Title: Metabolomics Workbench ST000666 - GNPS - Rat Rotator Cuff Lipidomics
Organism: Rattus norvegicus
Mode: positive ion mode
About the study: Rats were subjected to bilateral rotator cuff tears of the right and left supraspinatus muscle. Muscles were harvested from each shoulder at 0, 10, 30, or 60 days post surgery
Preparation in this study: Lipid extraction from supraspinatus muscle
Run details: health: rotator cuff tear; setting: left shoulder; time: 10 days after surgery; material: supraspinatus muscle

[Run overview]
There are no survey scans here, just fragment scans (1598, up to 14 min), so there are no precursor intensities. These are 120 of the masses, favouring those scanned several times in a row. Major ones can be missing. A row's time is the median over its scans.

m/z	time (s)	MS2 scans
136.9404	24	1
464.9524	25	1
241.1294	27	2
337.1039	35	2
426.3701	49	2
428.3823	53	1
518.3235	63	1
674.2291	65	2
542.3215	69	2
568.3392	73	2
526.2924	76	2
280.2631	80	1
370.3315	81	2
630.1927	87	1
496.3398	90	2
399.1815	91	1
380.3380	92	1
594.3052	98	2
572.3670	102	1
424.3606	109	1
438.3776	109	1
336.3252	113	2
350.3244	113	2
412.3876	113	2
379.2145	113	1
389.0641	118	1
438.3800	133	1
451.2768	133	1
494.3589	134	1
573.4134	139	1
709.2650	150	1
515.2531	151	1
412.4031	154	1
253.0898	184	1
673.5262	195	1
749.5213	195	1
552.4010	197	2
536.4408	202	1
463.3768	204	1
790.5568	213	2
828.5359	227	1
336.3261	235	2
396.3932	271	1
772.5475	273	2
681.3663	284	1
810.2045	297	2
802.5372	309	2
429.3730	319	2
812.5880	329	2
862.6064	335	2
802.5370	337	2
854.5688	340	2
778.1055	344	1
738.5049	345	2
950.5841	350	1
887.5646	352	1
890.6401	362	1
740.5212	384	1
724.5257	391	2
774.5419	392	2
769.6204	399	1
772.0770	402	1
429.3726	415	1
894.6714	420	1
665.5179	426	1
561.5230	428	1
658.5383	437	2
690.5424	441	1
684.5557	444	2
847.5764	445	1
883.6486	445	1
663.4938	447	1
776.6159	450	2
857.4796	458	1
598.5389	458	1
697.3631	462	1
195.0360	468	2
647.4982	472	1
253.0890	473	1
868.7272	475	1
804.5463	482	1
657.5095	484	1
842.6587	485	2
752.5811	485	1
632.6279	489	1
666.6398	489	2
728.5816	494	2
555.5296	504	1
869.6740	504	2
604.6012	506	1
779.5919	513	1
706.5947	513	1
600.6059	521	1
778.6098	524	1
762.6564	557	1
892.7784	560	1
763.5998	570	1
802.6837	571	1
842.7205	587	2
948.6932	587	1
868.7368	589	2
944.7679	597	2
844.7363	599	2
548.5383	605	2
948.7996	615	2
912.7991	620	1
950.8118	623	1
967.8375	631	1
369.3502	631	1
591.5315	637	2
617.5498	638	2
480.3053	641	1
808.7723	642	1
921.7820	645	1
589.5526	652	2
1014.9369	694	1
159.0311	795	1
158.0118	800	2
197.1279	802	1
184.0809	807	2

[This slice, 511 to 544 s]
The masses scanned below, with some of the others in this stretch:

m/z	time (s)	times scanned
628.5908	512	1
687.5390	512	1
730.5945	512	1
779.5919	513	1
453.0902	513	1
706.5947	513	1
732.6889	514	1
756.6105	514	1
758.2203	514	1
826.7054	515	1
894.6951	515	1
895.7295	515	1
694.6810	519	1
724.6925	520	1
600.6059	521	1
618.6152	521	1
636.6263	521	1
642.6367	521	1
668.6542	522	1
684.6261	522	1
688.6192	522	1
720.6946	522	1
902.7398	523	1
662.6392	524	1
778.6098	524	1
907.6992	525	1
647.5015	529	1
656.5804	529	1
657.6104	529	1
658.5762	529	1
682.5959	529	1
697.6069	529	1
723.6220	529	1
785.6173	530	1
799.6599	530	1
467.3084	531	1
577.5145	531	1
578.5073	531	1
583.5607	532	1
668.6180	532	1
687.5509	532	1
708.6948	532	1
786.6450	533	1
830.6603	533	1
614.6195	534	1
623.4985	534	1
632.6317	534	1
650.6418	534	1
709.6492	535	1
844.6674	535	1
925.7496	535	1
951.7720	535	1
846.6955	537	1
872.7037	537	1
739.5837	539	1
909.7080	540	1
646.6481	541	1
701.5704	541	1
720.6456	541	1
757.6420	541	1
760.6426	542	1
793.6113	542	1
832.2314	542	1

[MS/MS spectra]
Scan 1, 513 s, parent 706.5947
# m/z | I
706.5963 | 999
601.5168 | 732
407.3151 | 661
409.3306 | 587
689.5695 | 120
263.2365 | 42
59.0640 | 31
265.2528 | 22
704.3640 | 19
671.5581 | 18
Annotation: Ion formula C43H80NO6+; adduct and structure open. Likely class: Glycerolipids.
Fragment ions:
263.2365 C18H31O+
407.3151 C25H43O4+
409.3306 C25H45O4+
601.5168 C39H69O4+
689.5695 C43H77O6+ (NH3 lost)
706.5963 C43H80NO6+ (precursor)

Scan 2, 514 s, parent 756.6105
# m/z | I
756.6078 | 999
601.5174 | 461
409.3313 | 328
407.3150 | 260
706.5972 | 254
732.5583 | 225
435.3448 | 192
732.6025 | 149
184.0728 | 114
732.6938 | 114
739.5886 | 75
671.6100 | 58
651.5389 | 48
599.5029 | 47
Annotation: Precursor ion composition C47H82NO6+; no structure assigned.
Fragment ions:
407.3150 C25H43O4+
409.3313 C25H45O4+
435.3448 C27H47O4+
599.5029 C39H67O4+
601.5174 C39H69O4+
651.5389 C46H69NO+•
706.5972 C43H80NO6+ (C4H2 lost)
739.5886 C47H79O6+ (NH3 lost)
756.6078 C47H82NO6+ (precursor)

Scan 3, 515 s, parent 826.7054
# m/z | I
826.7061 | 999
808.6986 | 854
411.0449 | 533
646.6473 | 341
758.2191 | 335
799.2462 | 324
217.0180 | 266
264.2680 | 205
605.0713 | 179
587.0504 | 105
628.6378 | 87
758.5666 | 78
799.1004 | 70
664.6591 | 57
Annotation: Neutral losses: H2O to 808.6986, C6H12O6 to 646.6473. No formula scored well. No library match.

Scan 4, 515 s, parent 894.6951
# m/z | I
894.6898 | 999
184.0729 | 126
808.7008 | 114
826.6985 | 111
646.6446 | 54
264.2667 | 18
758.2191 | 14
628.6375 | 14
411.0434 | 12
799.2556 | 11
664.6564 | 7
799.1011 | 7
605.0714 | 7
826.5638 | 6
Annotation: phosphatidylcholine; PC 44:4; C52H96NO8P; [M+H]+.
Fragment ions:
184.0729 C5H15NO4P+
628.6375 C43H82NO+
894.6898 C52H97NO8P+ (precursor)

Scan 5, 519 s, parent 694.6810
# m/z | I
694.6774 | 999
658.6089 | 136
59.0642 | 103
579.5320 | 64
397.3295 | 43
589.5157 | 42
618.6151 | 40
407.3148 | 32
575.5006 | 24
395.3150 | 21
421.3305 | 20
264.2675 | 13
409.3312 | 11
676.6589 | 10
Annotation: Likely inorganic or metal-containing ion.

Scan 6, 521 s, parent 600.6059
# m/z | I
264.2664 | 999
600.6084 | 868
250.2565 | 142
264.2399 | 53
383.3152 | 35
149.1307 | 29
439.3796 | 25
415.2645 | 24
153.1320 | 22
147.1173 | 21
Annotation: Ion formula C41H78NO+; adduct and structure open. Another ion of the same compound would help confirm this.

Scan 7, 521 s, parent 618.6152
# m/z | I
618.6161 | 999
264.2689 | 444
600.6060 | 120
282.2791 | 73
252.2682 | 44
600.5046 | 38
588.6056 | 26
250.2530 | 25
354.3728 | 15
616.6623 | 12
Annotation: Ion formula C41H80NO2+; adduct and structure open.
Fragment ions:
250.2530 C17H32N+
252.2682 C17H34N+
264.2689 C18H34N+
282.2791 C18H36NO+
588.6056 C40H78NO+ (CH2O lost)
600.6060 C41H78NO+ (H2O lost)
618.6161 C41H80NO2+ (precursor)

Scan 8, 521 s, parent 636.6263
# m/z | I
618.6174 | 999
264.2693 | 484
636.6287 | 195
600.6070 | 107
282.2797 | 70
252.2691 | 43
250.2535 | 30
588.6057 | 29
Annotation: Fragments are those of a ceramide. Mass fits Cer 18:1;O2/23:0, C41H81NO3, as [M+H]+. Double-bond positions are not determined.
Fragment ions:
252.2691 C17H34N+
264.2693 C18H34N+
282.2797 C18H36NO+
600.6070 C41H78NO+ (2 H2O lost)
618.6174 C41H80NO2+ (H2O lost)
636.6287 C41H82NO3+ (precursor)

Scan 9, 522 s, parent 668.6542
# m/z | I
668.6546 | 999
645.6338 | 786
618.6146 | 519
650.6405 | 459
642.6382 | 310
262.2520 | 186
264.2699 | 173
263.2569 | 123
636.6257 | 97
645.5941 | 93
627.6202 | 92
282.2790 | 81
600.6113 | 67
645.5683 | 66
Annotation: Tentative composition C42H86NO4+.

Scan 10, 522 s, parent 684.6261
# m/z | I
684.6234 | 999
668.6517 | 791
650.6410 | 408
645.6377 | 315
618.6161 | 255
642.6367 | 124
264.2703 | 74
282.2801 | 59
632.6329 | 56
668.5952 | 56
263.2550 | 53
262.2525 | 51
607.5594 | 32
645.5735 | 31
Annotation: Likely inorganic or metal-containing ion.

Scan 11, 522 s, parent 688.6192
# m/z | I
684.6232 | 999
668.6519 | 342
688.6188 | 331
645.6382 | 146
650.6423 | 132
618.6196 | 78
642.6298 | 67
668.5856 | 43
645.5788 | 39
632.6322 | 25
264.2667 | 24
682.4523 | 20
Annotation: Likely inorganic or metal-containing ion.

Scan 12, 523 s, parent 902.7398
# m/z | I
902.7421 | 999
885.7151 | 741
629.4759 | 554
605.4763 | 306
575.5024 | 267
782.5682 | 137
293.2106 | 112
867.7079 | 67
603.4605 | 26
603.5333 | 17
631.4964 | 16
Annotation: Tentative composition C55H100NO8+.
Fragment ions:
293.2106 C18H29O3+
575.5024 C37H67O4+
605.4763 C37H65O6+
629.4759 C39H65O6+
867.7079 C55H95O7+ (H2O + NH3 lost)
885.7151 C55H97O8+ (NH3 lost)
902.7421 C55H100NO8+ (precursor)

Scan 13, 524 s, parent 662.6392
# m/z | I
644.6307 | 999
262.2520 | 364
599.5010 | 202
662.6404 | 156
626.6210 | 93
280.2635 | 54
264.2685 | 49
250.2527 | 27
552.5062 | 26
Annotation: Tentative composition C43H84NO3+. This scan alone may not settle the call.

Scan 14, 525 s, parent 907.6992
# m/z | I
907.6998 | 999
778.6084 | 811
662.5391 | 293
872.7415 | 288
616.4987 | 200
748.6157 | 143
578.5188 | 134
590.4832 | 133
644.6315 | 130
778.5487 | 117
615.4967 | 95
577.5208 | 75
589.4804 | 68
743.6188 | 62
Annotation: Ion formula C55H96NaO8+; adduct and structure open. Another ion of the same compound would help confirm this.

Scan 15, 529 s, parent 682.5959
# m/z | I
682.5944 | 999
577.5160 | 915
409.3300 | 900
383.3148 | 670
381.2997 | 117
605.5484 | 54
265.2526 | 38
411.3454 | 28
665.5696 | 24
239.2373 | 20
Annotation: Ion formula C41H80NO6+; adduct and structure open.
Fragment ions:
265.2526 C18H33O+
381.2997 C23H41O4+
383.3148 C23H43O4+
409.3300 C25H45O4+
605.5484 C39H73O4+ (C2H7NO2 lost)
682.5944 C41H80NO6+ (precursor)

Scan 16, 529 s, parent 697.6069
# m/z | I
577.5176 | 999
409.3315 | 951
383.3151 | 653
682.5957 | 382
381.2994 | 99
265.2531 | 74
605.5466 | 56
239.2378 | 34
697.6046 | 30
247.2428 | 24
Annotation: Tentative composition C41H81N2O6+. Another ion of the same compound would help confirm this.
Fragment ions:
265.2531 C18H33O+
381.2994 C23H41O4+
383.3151 C23H43O4+
409.3315 C25H45O4+
605.5466 C34H73N2O6+ (C7H8 lost)
697.6046 C41H81N2O6+ (precursor)

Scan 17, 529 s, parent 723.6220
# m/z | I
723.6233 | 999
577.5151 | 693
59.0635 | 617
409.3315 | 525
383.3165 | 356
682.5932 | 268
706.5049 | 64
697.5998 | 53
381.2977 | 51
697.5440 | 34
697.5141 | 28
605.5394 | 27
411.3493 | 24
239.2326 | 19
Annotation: Tentative composition C43H83N2O6+. Another ion of the same compound would help confirm this.
Fragment ions:
381.2977 C18H41N2O6+
383.3165 C23H43O4+
409.3315 C25H45O4+
577.5151 C32H69N2O6+
723.6233 C43H83N2O6+ (precursor)

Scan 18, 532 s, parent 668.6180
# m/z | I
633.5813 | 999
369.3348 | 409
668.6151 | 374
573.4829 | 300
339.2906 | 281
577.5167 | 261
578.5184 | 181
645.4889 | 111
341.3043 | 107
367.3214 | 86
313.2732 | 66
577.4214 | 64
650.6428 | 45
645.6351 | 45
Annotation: Fragments are those of a diacylglycerol. Mass fits DG 18:1_20:0, C41H78O5, as [M+NH4]+. Chain lengths come from the fragments; sn-positions and double-bond positions are open.
Fragment ions:
313.2732 C19H37O3+
339.2906 C21H39O3+
341.3043 C21H41O3+
367.3214 C23H43O3+
369.3348 C23H45O3+
633.5813 C41H77O4+ (H2O + NH3 lost)
668.6151 C41H82NO5+ (precursor)

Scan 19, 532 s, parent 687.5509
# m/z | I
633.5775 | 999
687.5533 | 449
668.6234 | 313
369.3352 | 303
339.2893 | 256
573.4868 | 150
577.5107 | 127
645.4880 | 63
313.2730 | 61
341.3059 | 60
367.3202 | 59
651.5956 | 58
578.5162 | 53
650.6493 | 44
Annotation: Ion formula C41H76NaO6+; adduct and structure open. This scan alone may not settle the call. Some main peaks are unassigned, so the spectrum may be mixed.

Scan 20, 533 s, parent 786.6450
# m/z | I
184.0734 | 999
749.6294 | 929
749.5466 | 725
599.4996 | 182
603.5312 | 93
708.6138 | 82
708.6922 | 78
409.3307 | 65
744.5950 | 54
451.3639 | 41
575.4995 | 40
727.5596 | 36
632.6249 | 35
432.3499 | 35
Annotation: Tentative composition C44H89N3O6P+.

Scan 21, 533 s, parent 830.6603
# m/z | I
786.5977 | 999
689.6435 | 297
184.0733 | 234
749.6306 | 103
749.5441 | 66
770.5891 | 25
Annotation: Tentative composition C47H93NO8P+.
Fragment ions:
184.0733 C5H15NO4P+
689.6435 C45H85O4+
786.5977 C44H85NO8P+ (C3H8 lost)

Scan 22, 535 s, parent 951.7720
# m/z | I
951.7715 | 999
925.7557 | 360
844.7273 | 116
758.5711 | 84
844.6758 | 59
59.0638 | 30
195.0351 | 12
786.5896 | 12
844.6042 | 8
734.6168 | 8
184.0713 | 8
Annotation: Tentative composition C59H103N2O7+. Another ion of the same compound would help confirm this.

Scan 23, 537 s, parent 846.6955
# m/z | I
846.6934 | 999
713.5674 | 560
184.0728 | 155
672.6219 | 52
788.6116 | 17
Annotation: Tentative composition C48H97NO8P+. This scan alone may not settle the call.

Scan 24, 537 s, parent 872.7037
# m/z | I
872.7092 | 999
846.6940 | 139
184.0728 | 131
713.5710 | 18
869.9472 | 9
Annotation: A weak lead: PC 42:1, C50H98NO8P, [M+H]+. This scan alone may not settle the call.
Fragment ions:
184.0728 C5H15NO4P+
846.6940 C48H97NO8P+ (C2H2 lost)
872.7092 C50H99NO8P+ (precursor)

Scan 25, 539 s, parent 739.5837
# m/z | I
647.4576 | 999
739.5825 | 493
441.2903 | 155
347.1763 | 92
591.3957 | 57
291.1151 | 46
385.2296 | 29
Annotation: Tentative composition C45H80NaO6+. Another ion of the same compound would help confirm this. Some main peaks are unassigned, so the spectrum may be mixed.

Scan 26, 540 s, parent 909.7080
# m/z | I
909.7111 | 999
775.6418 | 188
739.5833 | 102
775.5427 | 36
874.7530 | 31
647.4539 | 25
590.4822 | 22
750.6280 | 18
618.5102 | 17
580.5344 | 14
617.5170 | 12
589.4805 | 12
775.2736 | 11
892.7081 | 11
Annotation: Tentative composition C55H98NaO8+.
Fragment ions:
617.5170 C39H69O5+
647.4539 C38H63O8+
739.5833 C45H80NaO6+
909.7111 C55H98NaO8+ (precursor)

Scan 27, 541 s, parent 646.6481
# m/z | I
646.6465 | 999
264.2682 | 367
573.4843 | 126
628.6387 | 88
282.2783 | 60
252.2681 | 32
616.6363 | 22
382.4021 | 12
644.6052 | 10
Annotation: Ion formula C43H84NO2+; adduct and structure open.
Fragment ions:
252.2681 C17H34N+
264.2682 C18H34N+
282.2783 C18H36NO+
616.6363 C42H82NO+ (CH2O lost)
628.6387 C43H82NO+ (H2O lost)
646.6465 C43H84NO2+ (precursor)

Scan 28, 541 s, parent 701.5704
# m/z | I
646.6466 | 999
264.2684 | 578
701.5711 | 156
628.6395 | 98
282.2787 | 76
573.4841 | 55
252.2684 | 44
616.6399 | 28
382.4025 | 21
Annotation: Tentative composition C42H78NaO6+. Another ion of the same compound would help confirm this. Some main peaks are unassigned, so the spectrum may be mixed.

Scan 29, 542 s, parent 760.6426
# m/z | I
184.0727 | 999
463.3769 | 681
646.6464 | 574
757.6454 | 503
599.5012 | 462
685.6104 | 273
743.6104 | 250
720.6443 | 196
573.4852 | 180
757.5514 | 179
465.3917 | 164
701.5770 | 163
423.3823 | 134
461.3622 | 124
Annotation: [M+NH4]+ of TG 44:4, C47H82O6 (rule-based lipid annotation). Only the total of carbons and double bonds is known.
Fragment ions:
423.3823 C27H51O3+
461.3622 C29H49O4+
463.3769 C29H51O4+
465.3917 C29H53O4+
573.4852 C37H65O4+
599.5012 C39H67O4+
685.6104 C45H81O4+ (C2H5NO2 lost)

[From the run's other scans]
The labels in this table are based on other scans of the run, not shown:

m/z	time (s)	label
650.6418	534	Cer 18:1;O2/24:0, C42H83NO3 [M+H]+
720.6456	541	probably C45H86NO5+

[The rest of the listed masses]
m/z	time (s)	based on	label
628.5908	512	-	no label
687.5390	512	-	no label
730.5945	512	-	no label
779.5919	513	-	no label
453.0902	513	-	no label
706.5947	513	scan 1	C43H80NO6+
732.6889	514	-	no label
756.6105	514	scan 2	C47H82NO6+
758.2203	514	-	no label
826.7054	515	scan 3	no label
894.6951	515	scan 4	PC 44:4, C52H96NO8P [M+H]+
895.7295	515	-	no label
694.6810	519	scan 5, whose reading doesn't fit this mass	no label
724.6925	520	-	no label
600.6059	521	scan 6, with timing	probably [M+H-2H2O]+ of the molecule that gives 636.6263 (Cer 18:1;O2/23:0)
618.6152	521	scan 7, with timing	probably [M+H-H2O]+ of the molecule that gives 636.6263 (Cer 18:1;O2/23:0)
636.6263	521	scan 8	Cer 18:1;O2/23:0, C41H81NO3 [M+H]+
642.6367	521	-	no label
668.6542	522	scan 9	tentatively C42H86NO4+
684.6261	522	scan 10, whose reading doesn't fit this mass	no label
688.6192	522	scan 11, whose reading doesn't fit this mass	no label
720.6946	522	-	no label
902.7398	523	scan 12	tentatively C55H100NO8+
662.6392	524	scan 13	tentatively C43H84NO3+
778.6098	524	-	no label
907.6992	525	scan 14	probably C55H96NaO8+
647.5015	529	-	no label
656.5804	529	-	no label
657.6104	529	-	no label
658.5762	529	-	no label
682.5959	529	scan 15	C41H80NO6+
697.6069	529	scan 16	tentatively C41H81N2O6+
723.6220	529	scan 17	tentatively C43H83N2O6+
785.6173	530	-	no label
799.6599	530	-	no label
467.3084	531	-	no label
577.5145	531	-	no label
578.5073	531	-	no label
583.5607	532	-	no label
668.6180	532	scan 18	DG 18:1_20:0, C41H78O5 [M+NH4]+
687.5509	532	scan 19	probably C41H76NaO6+ (the spectrum may be mixed)
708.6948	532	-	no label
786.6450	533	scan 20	tentatively C44H89N3O6P+
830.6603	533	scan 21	tentatively C47H93NO8P+
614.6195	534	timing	probably [M+H-2H2O]+ of the molecule that gives 650.6418 (Cer 18:1;O2/24:0)
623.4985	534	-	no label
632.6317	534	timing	probably [M+H-H2O]+ of the molecule that gives 650.6418 (Cer 18:1;O2/24:0)
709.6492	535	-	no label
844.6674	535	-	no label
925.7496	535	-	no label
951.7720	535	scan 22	tentatively C59H103N2O7+
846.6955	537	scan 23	tentatively C48H97NO8P+
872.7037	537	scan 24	tentatively PC 42:1, C50H98NO8P [M+H]+
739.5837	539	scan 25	tentatively C45H80NaO6+ (the spectrum may be mixed)
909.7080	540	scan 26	tentatively C55H98NaO8+
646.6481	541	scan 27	C43H84NO2+
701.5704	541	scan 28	tentatively C42H78NaO6+ (the spectrum may be mixed)
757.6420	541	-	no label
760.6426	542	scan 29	TG 44:4, C47H82O6 [M+NH4]+
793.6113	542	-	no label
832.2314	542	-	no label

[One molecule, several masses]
- At 521 s, 3 masses probably come from one molecule, Cer 18:1;O2/23:0 (C41H81NO3): 636.6263 [M+H]+, 618.6152 [M+H-H2O]+ and 600.6059 [M+H-2H2O]+.
- At 534 s, 3 masses probably come from one molecule, Cer 18:1;O2/24:0 (C42H83NO3): 650.6418 [M+H]+, 632.6317 [M+H-H2O]+ and 614.6195 [M+H-2H2O]+.